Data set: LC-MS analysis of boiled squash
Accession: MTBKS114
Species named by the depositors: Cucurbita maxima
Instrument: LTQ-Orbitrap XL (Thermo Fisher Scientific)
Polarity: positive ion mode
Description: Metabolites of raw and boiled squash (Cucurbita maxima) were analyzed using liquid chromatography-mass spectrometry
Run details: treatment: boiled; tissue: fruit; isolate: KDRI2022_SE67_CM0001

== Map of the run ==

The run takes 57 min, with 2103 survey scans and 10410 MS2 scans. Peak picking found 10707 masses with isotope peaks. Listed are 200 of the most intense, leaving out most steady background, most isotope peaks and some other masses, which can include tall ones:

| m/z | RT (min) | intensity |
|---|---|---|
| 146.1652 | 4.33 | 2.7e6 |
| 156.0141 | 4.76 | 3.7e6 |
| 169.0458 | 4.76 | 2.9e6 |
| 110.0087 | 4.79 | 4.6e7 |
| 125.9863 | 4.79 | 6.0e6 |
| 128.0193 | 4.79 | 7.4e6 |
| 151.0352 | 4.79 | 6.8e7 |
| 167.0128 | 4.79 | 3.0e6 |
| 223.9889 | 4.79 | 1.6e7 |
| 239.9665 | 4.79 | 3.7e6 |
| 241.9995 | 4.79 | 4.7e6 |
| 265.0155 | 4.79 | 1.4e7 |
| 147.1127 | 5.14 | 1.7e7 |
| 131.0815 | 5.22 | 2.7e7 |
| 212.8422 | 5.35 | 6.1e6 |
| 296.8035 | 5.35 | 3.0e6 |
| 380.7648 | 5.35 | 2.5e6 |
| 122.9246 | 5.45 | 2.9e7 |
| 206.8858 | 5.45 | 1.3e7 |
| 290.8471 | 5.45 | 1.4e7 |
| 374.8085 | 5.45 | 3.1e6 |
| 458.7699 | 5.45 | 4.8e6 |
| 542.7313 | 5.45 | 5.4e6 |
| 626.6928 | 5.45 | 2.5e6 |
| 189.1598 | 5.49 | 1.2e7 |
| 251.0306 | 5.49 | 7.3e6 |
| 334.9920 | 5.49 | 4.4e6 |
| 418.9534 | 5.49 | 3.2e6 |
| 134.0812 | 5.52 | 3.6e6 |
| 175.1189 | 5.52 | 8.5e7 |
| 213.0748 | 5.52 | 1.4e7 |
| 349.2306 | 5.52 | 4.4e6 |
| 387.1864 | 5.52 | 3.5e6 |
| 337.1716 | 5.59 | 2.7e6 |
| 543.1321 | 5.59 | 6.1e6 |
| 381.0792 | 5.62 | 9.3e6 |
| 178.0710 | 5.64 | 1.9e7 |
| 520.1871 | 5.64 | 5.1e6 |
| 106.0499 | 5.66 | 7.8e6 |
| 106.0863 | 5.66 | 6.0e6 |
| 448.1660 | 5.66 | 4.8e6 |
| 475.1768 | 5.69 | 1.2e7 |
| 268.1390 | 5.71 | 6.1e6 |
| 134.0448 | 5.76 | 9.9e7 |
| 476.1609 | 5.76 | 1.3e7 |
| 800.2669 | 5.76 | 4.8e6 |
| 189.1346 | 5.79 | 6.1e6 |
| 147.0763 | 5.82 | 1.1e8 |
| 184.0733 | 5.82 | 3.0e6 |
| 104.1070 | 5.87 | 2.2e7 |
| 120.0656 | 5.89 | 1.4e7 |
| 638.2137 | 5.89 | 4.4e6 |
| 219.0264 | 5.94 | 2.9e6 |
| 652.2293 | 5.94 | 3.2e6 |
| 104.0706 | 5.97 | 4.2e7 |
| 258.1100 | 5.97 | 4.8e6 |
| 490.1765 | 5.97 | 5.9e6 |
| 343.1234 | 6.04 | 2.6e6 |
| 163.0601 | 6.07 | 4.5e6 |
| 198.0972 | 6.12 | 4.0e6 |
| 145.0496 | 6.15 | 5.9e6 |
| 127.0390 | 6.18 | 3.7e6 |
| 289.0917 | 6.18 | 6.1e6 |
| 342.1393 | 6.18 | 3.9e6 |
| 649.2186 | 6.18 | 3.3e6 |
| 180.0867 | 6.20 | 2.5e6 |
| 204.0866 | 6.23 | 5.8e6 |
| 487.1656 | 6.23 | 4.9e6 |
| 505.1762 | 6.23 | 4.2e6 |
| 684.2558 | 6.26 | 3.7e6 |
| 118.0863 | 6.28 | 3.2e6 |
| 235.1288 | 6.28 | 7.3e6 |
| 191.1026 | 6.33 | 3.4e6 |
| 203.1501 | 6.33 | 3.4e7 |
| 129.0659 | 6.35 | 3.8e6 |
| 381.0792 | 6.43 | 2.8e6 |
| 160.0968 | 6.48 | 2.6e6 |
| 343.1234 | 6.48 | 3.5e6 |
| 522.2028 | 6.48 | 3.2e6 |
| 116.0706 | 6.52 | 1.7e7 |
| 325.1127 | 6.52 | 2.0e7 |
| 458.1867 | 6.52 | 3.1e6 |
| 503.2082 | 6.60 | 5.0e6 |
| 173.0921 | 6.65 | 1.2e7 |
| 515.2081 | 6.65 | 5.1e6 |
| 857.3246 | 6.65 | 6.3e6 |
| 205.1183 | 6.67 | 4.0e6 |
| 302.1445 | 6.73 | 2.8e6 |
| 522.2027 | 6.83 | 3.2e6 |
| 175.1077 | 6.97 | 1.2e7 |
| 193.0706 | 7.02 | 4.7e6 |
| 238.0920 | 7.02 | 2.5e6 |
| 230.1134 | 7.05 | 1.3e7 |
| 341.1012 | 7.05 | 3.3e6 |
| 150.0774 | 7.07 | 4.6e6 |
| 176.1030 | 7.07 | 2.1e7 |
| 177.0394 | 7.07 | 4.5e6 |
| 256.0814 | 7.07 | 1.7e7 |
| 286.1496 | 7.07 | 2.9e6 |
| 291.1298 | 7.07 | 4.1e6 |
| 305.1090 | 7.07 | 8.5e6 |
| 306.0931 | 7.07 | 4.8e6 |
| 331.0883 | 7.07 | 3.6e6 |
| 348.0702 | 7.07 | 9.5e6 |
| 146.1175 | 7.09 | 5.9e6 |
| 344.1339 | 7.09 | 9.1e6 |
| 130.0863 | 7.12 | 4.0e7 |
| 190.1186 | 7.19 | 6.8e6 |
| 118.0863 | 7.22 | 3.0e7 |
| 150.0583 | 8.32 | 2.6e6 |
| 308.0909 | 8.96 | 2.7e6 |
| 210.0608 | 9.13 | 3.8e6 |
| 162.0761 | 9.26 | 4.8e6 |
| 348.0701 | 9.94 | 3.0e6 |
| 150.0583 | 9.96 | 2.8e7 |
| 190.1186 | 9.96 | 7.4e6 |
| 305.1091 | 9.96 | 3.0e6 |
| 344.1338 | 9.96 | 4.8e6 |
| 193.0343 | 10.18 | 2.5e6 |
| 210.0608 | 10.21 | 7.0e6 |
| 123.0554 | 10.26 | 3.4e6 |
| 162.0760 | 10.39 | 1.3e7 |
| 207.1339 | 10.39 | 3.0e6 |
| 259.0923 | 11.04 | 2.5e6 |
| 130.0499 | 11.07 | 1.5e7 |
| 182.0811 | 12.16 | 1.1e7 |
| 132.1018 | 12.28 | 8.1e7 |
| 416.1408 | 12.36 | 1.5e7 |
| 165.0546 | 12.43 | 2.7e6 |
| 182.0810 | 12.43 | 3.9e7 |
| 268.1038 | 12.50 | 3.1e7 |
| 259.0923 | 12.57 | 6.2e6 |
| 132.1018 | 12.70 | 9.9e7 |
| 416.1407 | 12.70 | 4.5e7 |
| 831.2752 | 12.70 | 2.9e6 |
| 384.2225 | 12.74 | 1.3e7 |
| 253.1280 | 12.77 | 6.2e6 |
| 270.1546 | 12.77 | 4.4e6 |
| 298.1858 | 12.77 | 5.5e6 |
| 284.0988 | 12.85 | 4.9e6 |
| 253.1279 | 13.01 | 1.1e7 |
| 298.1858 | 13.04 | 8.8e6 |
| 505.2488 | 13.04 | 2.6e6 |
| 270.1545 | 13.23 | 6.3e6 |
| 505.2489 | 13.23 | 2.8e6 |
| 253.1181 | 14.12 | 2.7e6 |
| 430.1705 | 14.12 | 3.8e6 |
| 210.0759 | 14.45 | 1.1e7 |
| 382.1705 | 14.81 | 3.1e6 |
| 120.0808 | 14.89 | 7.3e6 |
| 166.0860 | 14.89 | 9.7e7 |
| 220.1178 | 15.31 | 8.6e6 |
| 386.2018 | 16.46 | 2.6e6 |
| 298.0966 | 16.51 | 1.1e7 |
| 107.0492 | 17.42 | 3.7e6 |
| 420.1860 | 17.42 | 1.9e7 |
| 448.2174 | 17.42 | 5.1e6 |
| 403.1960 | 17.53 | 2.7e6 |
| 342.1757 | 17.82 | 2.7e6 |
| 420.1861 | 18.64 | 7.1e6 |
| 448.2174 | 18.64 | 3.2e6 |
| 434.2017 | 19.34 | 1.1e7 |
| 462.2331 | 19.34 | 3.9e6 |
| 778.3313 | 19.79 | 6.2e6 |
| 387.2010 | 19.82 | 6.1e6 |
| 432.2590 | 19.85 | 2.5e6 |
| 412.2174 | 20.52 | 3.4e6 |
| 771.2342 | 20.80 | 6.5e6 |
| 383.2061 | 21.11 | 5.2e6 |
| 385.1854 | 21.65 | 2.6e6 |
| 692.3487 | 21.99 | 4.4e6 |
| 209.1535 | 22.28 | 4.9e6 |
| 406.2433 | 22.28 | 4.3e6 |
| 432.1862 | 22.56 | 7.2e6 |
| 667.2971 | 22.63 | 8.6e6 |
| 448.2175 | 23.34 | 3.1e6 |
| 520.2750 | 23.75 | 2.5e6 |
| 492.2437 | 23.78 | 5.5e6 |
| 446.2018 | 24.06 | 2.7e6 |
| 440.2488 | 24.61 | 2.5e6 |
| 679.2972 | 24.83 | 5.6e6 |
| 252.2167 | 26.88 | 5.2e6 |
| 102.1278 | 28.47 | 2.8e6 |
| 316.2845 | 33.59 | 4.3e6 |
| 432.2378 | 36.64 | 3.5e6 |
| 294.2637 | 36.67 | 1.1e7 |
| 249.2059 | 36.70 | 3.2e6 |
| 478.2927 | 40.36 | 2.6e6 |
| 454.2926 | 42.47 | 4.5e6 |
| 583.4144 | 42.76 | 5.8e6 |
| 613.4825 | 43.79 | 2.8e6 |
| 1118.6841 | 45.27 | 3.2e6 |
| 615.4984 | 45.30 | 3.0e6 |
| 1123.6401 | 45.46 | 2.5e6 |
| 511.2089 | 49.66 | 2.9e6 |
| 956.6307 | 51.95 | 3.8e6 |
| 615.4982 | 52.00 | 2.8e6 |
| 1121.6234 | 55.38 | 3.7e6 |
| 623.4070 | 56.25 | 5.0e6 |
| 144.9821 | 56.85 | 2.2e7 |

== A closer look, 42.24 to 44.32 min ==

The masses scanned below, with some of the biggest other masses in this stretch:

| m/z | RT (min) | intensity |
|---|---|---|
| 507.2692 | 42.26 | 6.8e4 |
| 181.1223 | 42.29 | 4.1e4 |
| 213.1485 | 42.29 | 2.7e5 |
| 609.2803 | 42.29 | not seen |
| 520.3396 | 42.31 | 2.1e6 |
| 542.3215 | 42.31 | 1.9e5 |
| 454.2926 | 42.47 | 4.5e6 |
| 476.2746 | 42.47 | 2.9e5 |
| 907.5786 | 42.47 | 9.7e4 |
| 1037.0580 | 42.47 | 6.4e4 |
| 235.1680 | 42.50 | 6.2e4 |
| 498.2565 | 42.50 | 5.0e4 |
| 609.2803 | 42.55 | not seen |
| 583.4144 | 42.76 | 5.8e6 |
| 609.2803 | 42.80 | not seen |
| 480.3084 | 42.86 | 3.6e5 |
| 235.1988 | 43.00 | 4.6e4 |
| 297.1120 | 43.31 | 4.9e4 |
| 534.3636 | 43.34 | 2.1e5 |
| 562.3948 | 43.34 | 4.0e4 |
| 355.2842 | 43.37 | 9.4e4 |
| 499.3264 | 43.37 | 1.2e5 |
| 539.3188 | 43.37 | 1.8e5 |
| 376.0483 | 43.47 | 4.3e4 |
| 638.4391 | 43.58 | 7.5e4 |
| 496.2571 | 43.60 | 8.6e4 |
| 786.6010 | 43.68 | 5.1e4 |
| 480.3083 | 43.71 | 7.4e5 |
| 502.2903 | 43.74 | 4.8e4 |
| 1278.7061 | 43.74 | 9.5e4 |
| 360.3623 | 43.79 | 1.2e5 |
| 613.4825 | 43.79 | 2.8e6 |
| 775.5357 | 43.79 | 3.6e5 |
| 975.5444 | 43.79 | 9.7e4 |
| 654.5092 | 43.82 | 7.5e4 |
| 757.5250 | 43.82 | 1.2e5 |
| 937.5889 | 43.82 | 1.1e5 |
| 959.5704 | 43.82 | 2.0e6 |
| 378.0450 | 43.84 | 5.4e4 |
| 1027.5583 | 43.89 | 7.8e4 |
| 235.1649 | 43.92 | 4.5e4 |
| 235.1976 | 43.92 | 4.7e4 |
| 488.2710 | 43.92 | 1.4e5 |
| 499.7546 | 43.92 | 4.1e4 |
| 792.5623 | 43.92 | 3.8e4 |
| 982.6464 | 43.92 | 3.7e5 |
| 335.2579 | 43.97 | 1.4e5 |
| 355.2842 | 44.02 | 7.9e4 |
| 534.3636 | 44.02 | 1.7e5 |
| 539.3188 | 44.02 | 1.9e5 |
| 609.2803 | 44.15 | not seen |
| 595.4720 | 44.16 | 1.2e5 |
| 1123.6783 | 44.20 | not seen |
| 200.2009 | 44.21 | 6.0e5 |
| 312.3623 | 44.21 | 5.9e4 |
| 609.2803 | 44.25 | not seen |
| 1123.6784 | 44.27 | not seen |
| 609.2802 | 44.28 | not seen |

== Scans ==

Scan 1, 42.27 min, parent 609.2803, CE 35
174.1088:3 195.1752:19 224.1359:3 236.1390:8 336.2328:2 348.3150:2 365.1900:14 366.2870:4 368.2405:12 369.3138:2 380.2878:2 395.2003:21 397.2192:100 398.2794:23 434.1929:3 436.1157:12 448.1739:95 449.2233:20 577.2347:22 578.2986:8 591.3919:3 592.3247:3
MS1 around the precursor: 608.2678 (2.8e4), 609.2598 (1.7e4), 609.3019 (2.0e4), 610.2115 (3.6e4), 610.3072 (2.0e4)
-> Best ion formula, uncertain: C33H41N2O9+.
Annotated peaks:
  195.1752 C13H23O+
  448.1739 C26H26NO6+ loss of C7H15NO3
  449.2233 C30H29N2O2+

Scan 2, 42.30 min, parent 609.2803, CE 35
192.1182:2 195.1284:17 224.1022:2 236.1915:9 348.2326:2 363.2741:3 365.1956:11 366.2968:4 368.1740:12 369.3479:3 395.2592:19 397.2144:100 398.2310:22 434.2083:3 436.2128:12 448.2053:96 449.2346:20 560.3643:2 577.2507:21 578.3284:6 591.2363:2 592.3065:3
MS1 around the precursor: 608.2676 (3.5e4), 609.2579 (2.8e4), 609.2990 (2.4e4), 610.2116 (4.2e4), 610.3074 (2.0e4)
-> [M+H]+ of C33H40N2O9; best candidate, uncertain: Reserpine, COC(=O)C1C2CC3c4[nH]c5cc(OC)ccc5c4CCN3CC2CC(OC(=O)c2cc(OC)c(OC)c(OC)c2)C1OC.
Candidates for C33H40N2O9 [M+H]+, with the chance of each:
  Reserpine, COC(=O)C1C2CC3c4[nH]c5cc(OC)ccc5c4CCN3CC2CC(OC(=O)c2cc(OC)c(OC)c(OC)c2)C1OC (0.56)
  Methoserpidine, COC(=O)C1C2CC3c4[nH]c5ccc(OC)cc5c4CCN3CC2CC(OC(=O)c2cc(OC)c(OC)c(OC)c2)C1OC (0.06)
  other (0.38)
Annotated peaks:
  365.1956 C20H29O6+
  395.2592 C26H35O3+
  398.2310 C24H32NO4+
  436.2128 C26H30NO5+ loss of C7H11NO4
  449.2346 C28H33O5+ loss of C5H8N2O4
  577.2507 C32H37N2O8+ loss of CH4O

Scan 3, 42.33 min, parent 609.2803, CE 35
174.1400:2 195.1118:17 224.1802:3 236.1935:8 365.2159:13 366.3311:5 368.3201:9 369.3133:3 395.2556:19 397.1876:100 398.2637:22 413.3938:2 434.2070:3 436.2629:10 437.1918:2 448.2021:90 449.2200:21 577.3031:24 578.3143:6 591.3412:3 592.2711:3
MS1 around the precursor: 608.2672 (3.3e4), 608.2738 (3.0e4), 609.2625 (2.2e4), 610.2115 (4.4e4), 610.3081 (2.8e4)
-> [M+H]+ of C33H40N2O9; best candidate, uncertain: Reserpine, COC(=O)C1C2CC3c4[nH]c5cc(OC)ccc5c4CCN3CC2CC(OC(=O)c2cc(OC)c(OC)c(OC)c2)C1OC. A better scan would help confirm this.
Candidates for C33H40N2O9 [M+H]+, with the chance of each:
  Reserpine, COC(=O)C1C2CC3c4[nH]c5cc(OC)ccc5c4CCN3CC2CC(OC(=O)c2cc(OC)c(OC)c(OC)c2)C1OC (0.52)
  Methoserpidine, COC(=O)C1C2CC3c4[nH]c5ccc(OC)cc5c4CCN3CC2CC(OC(=O)c2cc(OC)c(OC)c(OC)c2)C1OC (0.21)
  other (0.27)
Annotated peaks:
  195.1118 C10H15N2O2+
  365.2159 C17H33O8+
  436.2629 C31H34NO+ loss of C2H7NO8

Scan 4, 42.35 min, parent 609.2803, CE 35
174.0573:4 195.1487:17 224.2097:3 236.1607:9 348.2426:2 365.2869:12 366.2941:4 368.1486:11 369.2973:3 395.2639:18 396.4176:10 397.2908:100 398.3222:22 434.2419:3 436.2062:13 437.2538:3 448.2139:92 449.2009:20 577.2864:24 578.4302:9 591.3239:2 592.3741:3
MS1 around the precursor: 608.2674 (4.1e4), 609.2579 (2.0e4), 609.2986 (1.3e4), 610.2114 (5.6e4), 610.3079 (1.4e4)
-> [M+H]+ of C33H40N2O9; best candidate, uncertain: Reserpine, COC(=O)C1C2CC3c4[nH]c5cc(OC)ccc5c4CCN3CC2CC(OC(=O)c2cc(OC)c(OC)c(OC)c2)C1OC. A better scan would help confirm this.
Candidates for C33H40N2O9 [M+H]+, with the chance of each:
  Reserpine, COC(=O)C1C2CC3c4[nH]c5cc(OC)ccc5c4CCN3CC2CC(OC(=O)c2cc(OC)c(OC)c(OC)c2)C1OC (0.50)
  Methoserpidine, COC(=O)C1C2CC3c4[nH]c5ccc(OC)cc5c4CCN3CC2CC(OC(=O)c2cc(OC)c(OC)c(OC)c2)C1OC (0.19)
  other (0.31)
Annotated peaks:
  195.1487 C11H19N2O+
  365.2869 C26H37O+
  368.1486 C21H22NO5+
  397.2908 C30H37+
  448.2139 C27H30NO5+ loss of C6H11NO4

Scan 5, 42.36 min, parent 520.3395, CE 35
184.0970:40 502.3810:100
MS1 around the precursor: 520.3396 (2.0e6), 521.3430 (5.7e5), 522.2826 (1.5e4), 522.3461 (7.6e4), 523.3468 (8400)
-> Best ion formula, uncertain: C26H51NO7P+. Much of the strong signal is not assigned to this ion.

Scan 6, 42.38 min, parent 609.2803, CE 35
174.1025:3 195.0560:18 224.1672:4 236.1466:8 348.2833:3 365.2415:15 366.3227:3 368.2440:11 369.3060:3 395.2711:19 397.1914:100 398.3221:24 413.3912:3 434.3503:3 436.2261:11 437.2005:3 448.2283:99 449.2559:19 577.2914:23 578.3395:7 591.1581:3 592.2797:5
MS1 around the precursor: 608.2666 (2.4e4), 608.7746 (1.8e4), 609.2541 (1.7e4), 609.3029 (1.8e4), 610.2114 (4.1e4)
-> Likely Reserpine, COC(=O)C1C2CC3c4[nH]c5cc(OC)ccc5c4CCN3CC2CC(OC(=O)c2cc(OC)c(OC)c(OC)c2)C1OC or a close isomer (C33H40N2O9, [M+H]+). A better scan would help confirm this.
Candidates for C33H40N2O9 [M+H]+, with the chance of each:
  Reserpine, COC(=O)C1C2CC3c4[nH]c5cc(OC)ccc5c4CCN3CC2CC(OC(=O)c2cc(OC)c(OC)c(OC)c2)C1OC (0.40)
  Methoserpidine, COC(=O)C1C2CC3c4[nH]c5ccc(OC)cc5c4CCN3CC2CC(OC(=O)c2cc(OC)c(OC)c(OC)c2)C1OC (0.14)
  COC(=O)C1=C(OC)C(OC(=O)c2cc(OC)c(OC)c(OC)c2)CC2CN3CCC4c5ccc(OC)cc5NC4C3CC12 (0.03)
  other (0.43)
Annotated peaks:
  195.0560 C12H7N2O+
  365.2415 C20H33N2O4+
  368.2440 C20H34NO5+
  436.2261 C30H30NO2+
  448.2283 C31H30NO2+

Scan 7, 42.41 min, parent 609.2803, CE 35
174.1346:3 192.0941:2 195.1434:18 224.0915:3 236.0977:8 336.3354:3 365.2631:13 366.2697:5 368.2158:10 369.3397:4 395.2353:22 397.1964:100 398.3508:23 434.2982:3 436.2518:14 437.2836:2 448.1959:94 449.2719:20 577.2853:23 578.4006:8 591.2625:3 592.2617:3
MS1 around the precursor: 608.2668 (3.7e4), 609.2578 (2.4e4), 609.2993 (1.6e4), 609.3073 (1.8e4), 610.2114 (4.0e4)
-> [M+H]+ of C33H40N2O9; best candidate, uncertain: Reserpine, COC(=O)C1C2CC3c4[nH]c5cc(OC)ccc5c4CCN3CC2CC(OC(=O)c2cc(OC)c(OC)c(OC)c2)C1OC. A better scan would help confirm this.
Candidates for C33H40N2O9 [M+H]+, with the chance of each:
  Reserpine, COC(=O)C1C2CC3c4[nH]c5cc(OC)ccc5c4CCN3CC2CC(OC(=O)c2cc(OC)c(OC)c(OC)c2)C1OC (0.50)
  Methoserpidine, COC(=O)C1C2CC3c4[nH]c5ccc(OC)cc5c4CCN3CC2CC(OC(=O)c2cc(OC)c(OC)c(OC)c2)C1OC (0.18)
  other (0.32)
Annotated peaks:
  448.1959 C23H30NO8+ loss of C10H11NO

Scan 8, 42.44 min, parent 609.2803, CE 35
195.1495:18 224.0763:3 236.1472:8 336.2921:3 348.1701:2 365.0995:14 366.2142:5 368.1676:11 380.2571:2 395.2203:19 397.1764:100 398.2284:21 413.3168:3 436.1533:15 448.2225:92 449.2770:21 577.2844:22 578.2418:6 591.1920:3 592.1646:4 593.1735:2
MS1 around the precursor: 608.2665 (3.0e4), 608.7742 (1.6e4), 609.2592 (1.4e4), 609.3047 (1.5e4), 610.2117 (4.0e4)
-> [M+H]+ of C33H40N2O9; best candidate, uncertain: Reserpine, COC(=O)C1C2CC3c4[nH]c5cc(OC)ccc5c4CCN3CC2CC(OC(=O)c2cc(OC)c(OC)c(OC)c2)C1OC. A better scan would help confirm this.
Candidates for C33H40N2O9 [M+H]+, with the chance of each:
  Reserpine, COC(=O)C1C2CC3c4[nH]c5cc(OC)ccc5c4CCN3CC2CC(OC(=O)c2cc(OC)c(OC)c(OC)c2)C1OC (0.50)
  Methoserpidine, COC(=O)C1C2CC3c4[nH]c5ccc(OC)cc5c4CCN3CC2CC(OC(=O)c2cc(OC)c(OC)c(OC)c2)C1OC (0.21)
  other (0.29)
Annotated peaks:
  195.1495 C11H19N2O+
  236.1472 C10H22NO5+
  366.2142 C16H32NO8+
  578.2418 C32H36NO9+ loss of CH5N

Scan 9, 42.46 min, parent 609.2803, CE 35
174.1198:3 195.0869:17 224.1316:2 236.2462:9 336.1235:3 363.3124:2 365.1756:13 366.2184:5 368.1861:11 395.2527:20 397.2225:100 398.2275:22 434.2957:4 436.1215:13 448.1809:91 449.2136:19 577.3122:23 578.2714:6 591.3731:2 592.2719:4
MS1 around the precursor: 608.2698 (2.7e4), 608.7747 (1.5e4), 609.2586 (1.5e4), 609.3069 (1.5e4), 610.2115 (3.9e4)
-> [M+H]+ of C33H40N2O9; best candidate, uncertain: Reserpine, COC(=O)C1C2CC3c4[nH]c5cc(OC)ccc5c4CCN3CC2CC(OC(=O)c2cc(OC)c(OC)c(OC)c2)C1OC. A better scan would help confirm this.
Candidates for C33H40N2O9 [M+H]+, with the chance of each:
  Reserpine, COC(=O)C1C2CC3c4[nH]c5cc(OC)ccc5c4CCN3CC2CC(OC(=O)c2cc(OC)c(OC)c(OC)c2)C1OC (0.51)
  Methoserpidine, COC(=O)C1C2CC3c4[nH]c5ccc(OC)cc5c4CCN3CC2CC(OC(=O)c2cc(OC)c(OC)c(OC)c2)C1OC (0.18)
  other (0.31)
Annotated peaks:
  195.0869 C7H15O6+
  365.1756 C23H25O4+
  368.1861 C22H26NO4+
  395.2527 C21H35N2O5+
  397.2225 C21H33O7+

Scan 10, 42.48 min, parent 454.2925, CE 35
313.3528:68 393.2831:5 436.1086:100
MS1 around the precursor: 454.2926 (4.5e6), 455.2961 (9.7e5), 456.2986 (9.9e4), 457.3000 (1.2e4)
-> Best ion formula, uncertain: C21H45NO7P+. Much of the strong signal is not assigned to this ion.

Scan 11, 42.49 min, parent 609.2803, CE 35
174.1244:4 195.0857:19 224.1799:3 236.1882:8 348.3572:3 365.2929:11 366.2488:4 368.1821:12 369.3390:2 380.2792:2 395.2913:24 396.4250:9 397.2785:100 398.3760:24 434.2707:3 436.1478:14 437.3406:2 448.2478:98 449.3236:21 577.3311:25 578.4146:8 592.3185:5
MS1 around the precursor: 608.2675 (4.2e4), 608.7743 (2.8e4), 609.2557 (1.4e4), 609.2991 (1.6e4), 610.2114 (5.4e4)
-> Likely Reserpine, COC(=O)C1C2CC3c4[nH]c5cc(OC)ccc5c4CCN3CC2CC(OC(=O)c2cc(OC)c(OC)c(OC)c2)C1OC or a close isomer (C33H40N2O9, [M+H]+). A better scan would help confirm this.
Candidates for C33H40N2O9 [M+H]+, with the chance of each:
  Reserpine, COC(=O)C1C2CC3c4[nH]c5cc(OC)ccc5c4CCN3CC2CC(OC(=O)c2cc(OC)c(OC)c(OC)c2)C1OC (0.40)
  Methoserpidine, COC(=O)C1C2CC3c4[nH]c5ccc(OC)cc5c4CCN3CC2CC(OC(=O)c2cc(OC)c(OC)c(OC)c2)C1OC (0.16)
  other (0.44)
Annotated peaks:
  195.0857 C7H15O6+
  365.2929 C25H37N2+
  448.2478 C28H34NO4+ loss of C5H7NO5

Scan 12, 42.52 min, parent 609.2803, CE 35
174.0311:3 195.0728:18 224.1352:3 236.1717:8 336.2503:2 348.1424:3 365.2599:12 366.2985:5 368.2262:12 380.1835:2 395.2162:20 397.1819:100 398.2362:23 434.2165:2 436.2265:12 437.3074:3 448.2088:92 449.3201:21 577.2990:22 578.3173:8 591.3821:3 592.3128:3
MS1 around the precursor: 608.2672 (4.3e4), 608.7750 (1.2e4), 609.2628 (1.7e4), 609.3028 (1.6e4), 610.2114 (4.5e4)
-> [M+H]+ of C33H40N2O9; best candidate, uncertain: Reserpine, COC(=O)C1C2CC3c4[nH]c5cc(OC)ccc5c4CCN3CC2CC(OC(=O)c2cc(OC)c(OC)c(OC)c2)C1OC. A better scan would help confirm this.
Candidates for C33H40N2O9 [M+H]+, with the chance of each:
  Reserpine, COC(=O)C1C2CC3c4[nH]c5cc(OC)ccc5c4CCN3CC2CC(OC(=O)c2cc(OC)c(OC)c(OC)c2)C1OC (0.51)
  Methoserpidine, COC(=O)C1C2CC3c4[nH]c5ccc(OC)cc5c4CCN3CC2CC(OC(=O)c2cc(OC)c(OC)c(OC)c2)C1OC (0.21)
  other (0.28)
Annotated peaks:
  365.2599 C24H33N2O+
  395.2162 C20H31N2O6+
  436.2265 C30H30NO2+

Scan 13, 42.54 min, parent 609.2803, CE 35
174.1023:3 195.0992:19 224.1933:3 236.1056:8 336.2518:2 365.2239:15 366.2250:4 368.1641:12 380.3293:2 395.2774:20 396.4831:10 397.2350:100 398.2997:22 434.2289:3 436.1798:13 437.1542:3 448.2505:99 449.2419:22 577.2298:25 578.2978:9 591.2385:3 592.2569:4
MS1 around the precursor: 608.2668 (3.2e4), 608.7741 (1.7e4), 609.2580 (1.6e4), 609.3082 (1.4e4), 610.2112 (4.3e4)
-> [M+H]+ of C33H40N2O9; best candidate, uncertain: Reserpine, COC(=O)C1C2CC3c4[nH]c5cc(OC)ccc5c4CCN3CC2CC(OC(=O)c2cc(OC)c(OC)c(OC)c2)C1OC. A better scan would help confirm this.
Candidates for C33H40N2O9 [M+H]+, with the chance of each:
  Reserpine, COC(=O)C1C2CC3c4[nH]c5cc(OC)ccc5c4CCN3CC2CC(OC(=O)c2cc(OC)c(OC)c(OC)c2)C1OC (0.50)
  Methoserpidine, COC(=O)C1C2CC3c4[nH]c5ccc(OC)cc5c4CCN3CC2CC(OC(=O)c2cc(OC)c(OC)c(OC)c2)C1OC (0.18)
  other (0.32)
Annotated peaks:
  195.0992 C6H15N2O5+
  236.1056 C16H14NO+
  368.1641 C25H22NO2+
  436.1798 C25H26NO6+ loss of C8H15NO3
  449.2419 C27H33N2O4+ loss of C6H8O5

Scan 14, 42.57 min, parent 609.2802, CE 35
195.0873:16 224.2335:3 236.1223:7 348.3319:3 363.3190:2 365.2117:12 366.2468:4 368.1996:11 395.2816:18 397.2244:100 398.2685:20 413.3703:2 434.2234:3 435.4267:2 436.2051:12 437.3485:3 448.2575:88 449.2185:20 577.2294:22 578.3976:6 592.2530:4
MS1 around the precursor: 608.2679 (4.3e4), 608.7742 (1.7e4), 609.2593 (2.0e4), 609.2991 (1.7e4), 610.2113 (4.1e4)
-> [M+H]+ of C33H40N2O9; best candidate, uncertain: Reserpine, COC(=O)C1C2CC3c4[nH]c5cc(OC)ccc5c4CCN3CC2CC(OC(=O)c2cc(OC)c(OC)c(OC)c2)C1OC. A better scan would help confirm this.
Candidates for C33H40N2O9 [M+H]+, with the chance of each:
  Reserpine, COC(=O)C1C2CC3c4[nH]c5cc(OC)ccc5c4CCN3CC2CC(OC(=O)c2cc(OC)c(OC)c(OC)c2)C1OC (0.52)
  Methoserpidine, COC(=O)C1C2CC3c4[nH]c5ccc(OC)cc5c4CCN3CC2CC(OC(=O)c2cc(OC)c(OC)c(OC)c2)C1OC (0.08)
  other (0.40)
Annotated peaks:
  195.0873 C7H15O6+
  365.2117 C24H29O3+
  368.1996 C26H26NO+
  398.2685 C25H36NO3+

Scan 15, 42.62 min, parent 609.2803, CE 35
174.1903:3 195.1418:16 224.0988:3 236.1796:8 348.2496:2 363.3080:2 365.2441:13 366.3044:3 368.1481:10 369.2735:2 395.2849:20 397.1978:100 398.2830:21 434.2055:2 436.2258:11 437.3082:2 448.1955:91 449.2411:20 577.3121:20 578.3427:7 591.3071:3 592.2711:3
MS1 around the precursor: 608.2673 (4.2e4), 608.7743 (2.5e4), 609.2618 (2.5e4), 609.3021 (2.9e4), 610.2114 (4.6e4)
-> [M+H]+ of C33H40N2O9; a weak lead is Methoserpidine, COC(=O)C1C2CC3c4[nH]c5ccc(OC)cc5c4CCN3CC2CC(OC(=O)c2cc(OC)c(OC)c(OC)c2)C1OC or something close to it. A better scan would help confirm this.
Annotated peaks:
  368.1481 C21H22NO5+
  398.2830 C29H36N+
  436.2258 C30H30NO2+
  448.1955 C23H30NO8+ loss of C10H11NO
  449.2411 C27H33N2O4+ loss of C6H8O5

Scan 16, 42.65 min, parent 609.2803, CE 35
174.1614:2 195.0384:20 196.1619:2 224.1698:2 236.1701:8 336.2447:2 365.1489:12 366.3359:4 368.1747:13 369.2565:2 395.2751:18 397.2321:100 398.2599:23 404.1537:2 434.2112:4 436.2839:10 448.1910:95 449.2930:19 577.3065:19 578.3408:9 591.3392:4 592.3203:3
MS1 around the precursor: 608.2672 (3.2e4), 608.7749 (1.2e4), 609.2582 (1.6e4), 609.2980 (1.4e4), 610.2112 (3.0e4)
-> Likely formula C33H40N2O9 ([M+H]+, ion C33H41N2O9+). A better scan would help confirm this.
Annotated peaks:
  195.0384 C8H7N2O4+
  365.1489 C21H21N2O4+
  395.2751 C30H35+
  397.2321 C20H33N2O6+
  436.2839 C28H38NO3+ loss of C5H3NO6
  448.1910 C30H26NO3+

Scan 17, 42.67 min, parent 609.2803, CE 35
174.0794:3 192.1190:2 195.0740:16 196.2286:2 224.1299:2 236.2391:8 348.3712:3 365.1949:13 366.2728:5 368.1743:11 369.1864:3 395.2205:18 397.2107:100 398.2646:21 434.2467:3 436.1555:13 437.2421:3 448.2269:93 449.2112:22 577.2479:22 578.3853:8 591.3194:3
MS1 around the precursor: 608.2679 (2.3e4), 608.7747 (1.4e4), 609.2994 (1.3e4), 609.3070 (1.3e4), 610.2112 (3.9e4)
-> [M+H]+ of C33H40N2O9; best candidate, uncertain: Reserpine, COC(=O)C1C2CC3c4[nH]c5cc(OC)ccc5c4CCN3CC2CC(OC(=O)c2cc(OC)c(OC)c(OC)c2)C1OC.
Candidates for C33H40N2O9 [M+H]+, with the chance of each:
  Reserpine, COC(=O)C1C2CC3c4[nH]c5cc(OC)ccc5c4CCN3CC2CC(OC(=O)c2cc(OC)c(OC)c(OC)c2)C1OC (0.56)
  Methoserpidine, COC(=O)C1C2CC3c4[nH]c5ccc(OC)cc5c4CCN3CC2CC(OC(=O)c2cc(OC)c(OC)c(OC)c2)C1OC (0.13)
  other (0.31)
Annotated peaks:
  236.2391 C16H30N+
  397.2107 C23H29N2O4+
  448.2269 C31H30NO2+

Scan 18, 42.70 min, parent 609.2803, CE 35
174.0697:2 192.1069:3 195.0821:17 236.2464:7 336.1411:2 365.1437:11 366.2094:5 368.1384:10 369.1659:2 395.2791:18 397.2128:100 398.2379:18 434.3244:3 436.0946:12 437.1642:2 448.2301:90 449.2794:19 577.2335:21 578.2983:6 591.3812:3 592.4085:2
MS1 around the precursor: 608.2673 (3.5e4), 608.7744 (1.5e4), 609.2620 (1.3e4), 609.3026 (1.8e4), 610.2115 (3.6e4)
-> [M+H]+ of C33H40N2O9; best candidate, uncertain: Reserpine, COC(=O)C1C2CC3c4[nH]c5cc(OC)ccc5c4CCN3CC2CC(OC(=O)c2cc(OC)c(OC)c(OC)c2)C1OC.
Candidates for C33H40N2O9 [M+H]+, with the chance of each:
  Reserpine, COC(=O)C1C2CC3c4[nH]c5cc(OC)ccc5c4CCN3CC2CC(OC(=O)c2cc(OC)c(OC)c(OC)c2)C1OC (0.56)
  other (0.44)
Annotated peaks:
  195.0821 C14H11O+
  449.2794 C28H37N2O3+ loss of C5H4O6

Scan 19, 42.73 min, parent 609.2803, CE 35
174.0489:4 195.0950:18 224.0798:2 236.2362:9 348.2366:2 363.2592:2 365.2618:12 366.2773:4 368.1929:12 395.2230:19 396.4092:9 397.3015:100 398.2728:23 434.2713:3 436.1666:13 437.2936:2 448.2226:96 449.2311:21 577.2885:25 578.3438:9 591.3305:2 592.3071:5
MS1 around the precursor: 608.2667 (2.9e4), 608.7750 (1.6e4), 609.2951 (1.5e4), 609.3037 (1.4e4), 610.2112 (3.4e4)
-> Best ion formula, uncertain: C33H41N2O9+. A better scan would help confirm this.
Annotated peaks:
  236.2362 C16H30N+
  366.2773 C25H36NO+
  368.1929 C15H30NO9+
  395.2230 C25H31O4+

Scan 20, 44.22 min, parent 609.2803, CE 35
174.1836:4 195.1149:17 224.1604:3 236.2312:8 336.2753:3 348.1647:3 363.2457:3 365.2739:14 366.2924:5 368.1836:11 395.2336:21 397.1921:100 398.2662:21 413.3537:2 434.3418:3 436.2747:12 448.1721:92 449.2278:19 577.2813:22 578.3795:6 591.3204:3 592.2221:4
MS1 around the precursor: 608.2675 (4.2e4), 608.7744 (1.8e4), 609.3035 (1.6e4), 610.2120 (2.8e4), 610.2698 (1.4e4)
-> [M+H]+ of C33H40N2O9; best candidate, uncertain: Reserpine, COC(=O)C1C2CC3c4[nH]c5cc(OC)ccc5c4CCN3CC2CC(OC(=O)c2cc(OC)c(OC)c(OC)c2)C1OC. A better scan would help confirm this.
Candidates for C33H40N2O9 [M+H]+, with the chance of each:
  Reserpine, COC(=O)C1C2CC3c4[nH]c5cc(OC)ccc5c4CCN3CC2CC(OC(=O)c2cc(OC)c(OC)c(OC)c2)C1OC (0.51)
  Methoserpidine, COC(=O)C1C2CC3c4[nH]c5ccc(OC)cc5c4CCN3CC2CC(OC(=O)c2cc(OC)c(OC)c(OC)c2)C1OC (0.10)
  other (0.39)
Annotated peaks:
  368.1836 C22H26NO4+

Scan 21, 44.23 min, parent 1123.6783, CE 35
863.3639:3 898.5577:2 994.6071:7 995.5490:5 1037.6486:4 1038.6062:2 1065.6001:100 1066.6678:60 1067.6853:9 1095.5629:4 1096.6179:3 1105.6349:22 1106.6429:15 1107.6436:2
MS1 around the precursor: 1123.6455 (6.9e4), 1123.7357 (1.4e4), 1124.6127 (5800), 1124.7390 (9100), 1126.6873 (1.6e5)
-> [M+Na]+ of C60H92N8O11; a weak lead is Aureobasidin A, CCC(C)C1NC(=O)C2CCCN2C(=O)C(Cc2ccccc2)N(C)C(=O)C(Cc2ccccc2)NC(=O)C(C(C)C)N(C)C(=O)C(C(C)CC)OC(=O)C(C(C)(C)O)N(C)C(=O)C(CC(C)C)NC(=O)C(C(C)C)N(C)C1=O or something close to it. A better scan would help confirm this.
Candidates for C60H92N8O11 [M+Na]+, with the chance of each:
  Aureobasidin A, CCC(C)C1NC(=O)C2CCCN2C(=O)C(Cc2ccccc2)N(C)C(=O)C(Cc2ccccc2)NC(=O)C(C(C)C)N(C)C(=O)C(C(C)CC)OC(=O)C(C(C)(C)O)N(C)C(=O)C(CC(C)C)NC(=O)C(C(C)C)N(C)C1=O (0.14)
  other (0.86)
Annotated peaks:
  1065.6001 C56H82N8NaO11+ loss of C4H10
  1106.6429 C60H89N7NaO11+ loss of NH3

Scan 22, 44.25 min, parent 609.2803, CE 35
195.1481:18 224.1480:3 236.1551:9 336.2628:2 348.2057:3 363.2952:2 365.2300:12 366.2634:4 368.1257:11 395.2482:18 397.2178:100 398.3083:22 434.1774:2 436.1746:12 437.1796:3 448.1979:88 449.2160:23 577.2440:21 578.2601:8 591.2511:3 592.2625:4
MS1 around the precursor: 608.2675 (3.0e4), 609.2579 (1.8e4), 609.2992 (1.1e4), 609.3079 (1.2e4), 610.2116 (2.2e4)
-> Best ion formula, uncertain: C33H41N2O9+.
Annotated peaks:
  195.1481 C11H19N2O+
  395.2482 C28H31N2+
  436.1746 C25H26NO6+ loss of C8H15NO3
  448.1979 C23H30NO8+ loss of C10H11NO
  449.2160 C24H33O8+ loss of C9H8N2O

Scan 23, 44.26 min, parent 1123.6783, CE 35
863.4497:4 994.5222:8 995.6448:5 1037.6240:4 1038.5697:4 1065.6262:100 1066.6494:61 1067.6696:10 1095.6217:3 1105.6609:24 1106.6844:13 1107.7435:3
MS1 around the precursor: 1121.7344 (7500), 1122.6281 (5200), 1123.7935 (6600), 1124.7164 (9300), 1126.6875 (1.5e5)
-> [M+Na]+ of C60H92N8O11; a weak lead is Aureobasidin A, CCC(C)C1NC(=O)C2CCCN2C(=O)C(Cc2ccccc2)N(C)C(=O)C(Cc2ccccc2)NC(=O)C(C(C)C)N(C)C(=O)C(C(C)CC)OC(=O)C(C(C)(C)O)N(C)C(=O)C(CC(C)C)NC(=O)C(C(C)C)N(C)C1=O or something close to it. A better scan would help confirm this.
Candidates for C60H92N8O11 [M+Na]+, with the chance of each:
  Aureobasidin A, CCC(C)C1NC(=O)C2CCCN2C(=O)C(Cc2ccccc2)N(C)C(=O)C(Cc2ccccc2)NC(=O)C(C(C)C)N(C)C(=O)C(C(C)CC)OC(=O)C(C(C)(C)O)N(C)C(=O)C(CC(C)C)NC(=O)C(C(C)C)N(C)C1=O (0.14)
  other (0.86)
Annotated peaks:
  994.5222 C52H73N7NaO11+ loss of C8H19N
  1105.6609 C60H90N8NaO10+ loss of H2O

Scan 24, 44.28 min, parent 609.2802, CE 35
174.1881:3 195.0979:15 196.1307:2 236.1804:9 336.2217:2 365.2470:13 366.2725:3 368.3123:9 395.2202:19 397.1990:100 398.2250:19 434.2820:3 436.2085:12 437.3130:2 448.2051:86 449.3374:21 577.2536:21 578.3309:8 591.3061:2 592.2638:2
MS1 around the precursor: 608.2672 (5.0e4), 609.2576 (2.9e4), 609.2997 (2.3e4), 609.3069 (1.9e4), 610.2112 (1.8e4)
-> Best ion formula, uncertain: C33H41N2O9+. A better scan would help confirm this.
Annotated peaks:
  195.0979 C6H15N2O5+
  577.2536 C32H37N2O8+ loss of CH4O

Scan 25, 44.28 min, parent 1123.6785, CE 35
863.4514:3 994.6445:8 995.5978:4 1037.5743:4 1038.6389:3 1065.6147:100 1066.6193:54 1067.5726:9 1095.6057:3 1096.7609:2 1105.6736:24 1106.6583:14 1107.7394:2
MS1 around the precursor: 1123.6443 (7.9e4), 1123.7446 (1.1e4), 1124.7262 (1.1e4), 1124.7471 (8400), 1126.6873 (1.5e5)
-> [M+Na]+ of C60H92N8O11; a weak lead is Aureobasidin A, CCC(C)C1NC(=O)C2CCCN2C(=O)C(Cc2ccccc2)N(C)C(=O)C(Cc2ccccc2)NC(=O)C(C(C)C)N(C)C(=O)C(C(C)CC)OC(=O)C(C(C)(C)O)N(C)C(=O)C(CC(C)C)NC(=O)C(C(C)C)N(C)C1=O or something close to it. A better scan would help confirm this.
Candidates for C60H92N8O11 [M+Na]+, with the chance of each:
  Aureobasidin A, CCC(C)C1NC(=O)C2CCCN2C(=O)C(Cc2ccccc2)N(C)C(=O)C(Cc2ccccc2)NC(=O)C(C(C)C)N(C)C(=O)C(C(C)CC)OC(=O)C(C(C)(C)O)N(C)C(=O)C(CC(C)C)NC(=O)C(C(C)C)N(C)C1=O (0.14)
  other (0.86)
Annotated peaks:
  1066.6193 C57H85N7NaO11+ loss of C3H7N
  1105.6736 C60H90N8NaO10+ loss of H2O
  1106.6583 C60H89N7NaO11+ loss of NH3

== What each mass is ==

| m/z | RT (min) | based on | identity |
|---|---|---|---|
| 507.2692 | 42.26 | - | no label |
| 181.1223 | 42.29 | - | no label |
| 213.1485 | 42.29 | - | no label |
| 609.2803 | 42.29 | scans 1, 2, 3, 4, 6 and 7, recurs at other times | likely Reserpine or an isomer, C33H40N2O9 [M+H]+, often an added standard (not in the survey scan, so doubtful) (perhaps background, or a peak's tail) |
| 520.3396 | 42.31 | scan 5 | tentatively C26H51NO7P+ (the spectrum may be mixed) |
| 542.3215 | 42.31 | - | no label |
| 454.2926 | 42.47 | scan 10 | tentatively C21H45NO7P+ (the spectrum may be mixed), which with 476.2746, 498.2565 and 907.5786 fits [M+H]+ of C21H44NO7P |
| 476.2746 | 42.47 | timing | probably [M+Na]+ of the molecule that gives 454.2926 (tentatively C21H44NO7P) |
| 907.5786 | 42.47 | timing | probably [2M+H]+ of the molecule that gives 454.2926 (tentatively C21H44NO7P) |
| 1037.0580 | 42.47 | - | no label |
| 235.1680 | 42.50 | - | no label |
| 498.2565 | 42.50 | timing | probably [M+2Na-H]+ of the molecule that gives 454.2926 (tentatively C21H44NO7P) |
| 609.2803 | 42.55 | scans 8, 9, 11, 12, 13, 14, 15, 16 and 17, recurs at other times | likely Reserpine or an isomer, C33H40N2O9 [M+H]+, often an added standard (not in the survey scan, so doubtful) (perhaps background, or a peak's tail) |
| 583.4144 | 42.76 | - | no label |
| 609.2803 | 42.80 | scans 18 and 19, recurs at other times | tentatively Reserpine, C33H40N2O9 [M+H]+, often an added standard (not in the survey scan, so doubtful) (perhaps background, or a peak's tail) |
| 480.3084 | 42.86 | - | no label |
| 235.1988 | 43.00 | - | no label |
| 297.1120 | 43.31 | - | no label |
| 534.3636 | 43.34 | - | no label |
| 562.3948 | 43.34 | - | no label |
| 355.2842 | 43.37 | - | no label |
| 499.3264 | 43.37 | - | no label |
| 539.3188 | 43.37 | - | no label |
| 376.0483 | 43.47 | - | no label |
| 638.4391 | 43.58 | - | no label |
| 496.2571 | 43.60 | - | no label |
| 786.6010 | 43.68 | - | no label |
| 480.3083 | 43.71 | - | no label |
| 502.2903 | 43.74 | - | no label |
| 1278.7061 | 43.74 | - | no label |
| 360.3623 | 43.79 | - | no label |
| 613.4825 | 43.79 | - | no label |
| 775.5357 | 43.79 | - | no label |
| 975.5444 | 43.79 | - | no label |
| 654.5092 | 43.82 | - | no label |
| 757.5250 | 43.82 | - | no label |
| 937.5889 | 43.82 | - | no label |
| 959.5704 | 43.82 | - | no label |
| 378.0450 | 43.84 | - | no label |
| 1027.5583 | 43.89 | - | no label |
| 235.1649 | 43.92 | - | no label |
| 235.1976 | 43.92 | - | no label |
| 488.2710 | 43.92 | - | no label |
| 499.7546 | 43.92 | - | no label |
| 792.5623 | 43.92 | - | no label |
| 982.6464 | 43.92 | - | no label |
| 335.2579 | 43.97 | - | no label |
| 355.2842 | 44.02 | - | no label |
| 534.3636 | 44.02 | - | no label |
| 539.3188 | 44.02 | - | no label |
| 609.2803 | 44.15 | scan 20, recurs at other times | tentatively Reserpine, C33H40N2O9 [M+H]+, often an added standard (not in the survey scan, so doubtful) (perhaps background, or a peak's tail) |
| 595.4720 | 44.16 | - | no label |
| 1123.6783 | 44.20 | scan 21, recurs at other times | tentatively Aureobasidin A or an isomer, C60H92N8O11 [M+Na]+ (not in the survey scan, so doubtful) (perhaps background, or a peak's tail) |
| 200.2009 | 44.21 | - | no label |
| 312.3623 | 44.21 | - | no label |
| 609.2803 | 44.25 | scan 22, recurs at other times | tentatively C33H41N2O9+ (not in the survey scan, so doubtful) (perhaps background, or a peak's tail) |
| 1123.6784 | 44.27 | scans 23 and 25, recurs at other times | tentatively Aureobasidin A or an isomer, C60H92N8O11 [M+Na]+ (not in the survey scan, so doubtful) (perhaps background, or a peak's tail) |
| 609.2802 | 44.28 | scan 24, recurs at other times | tentatively C33H41N2O9+ (not in the survey scan, so doubtful) (perhaps background, or a peak's tail) |

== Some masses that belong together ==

- At 42.47 min, 4 masses probably come from one molecule, C21H44NO7P: 454.2926 [M+H]+, 476.2746 [M+Na]+, 498.2565 [M+2Na-H]+ and 907.5786 [2M+H]+.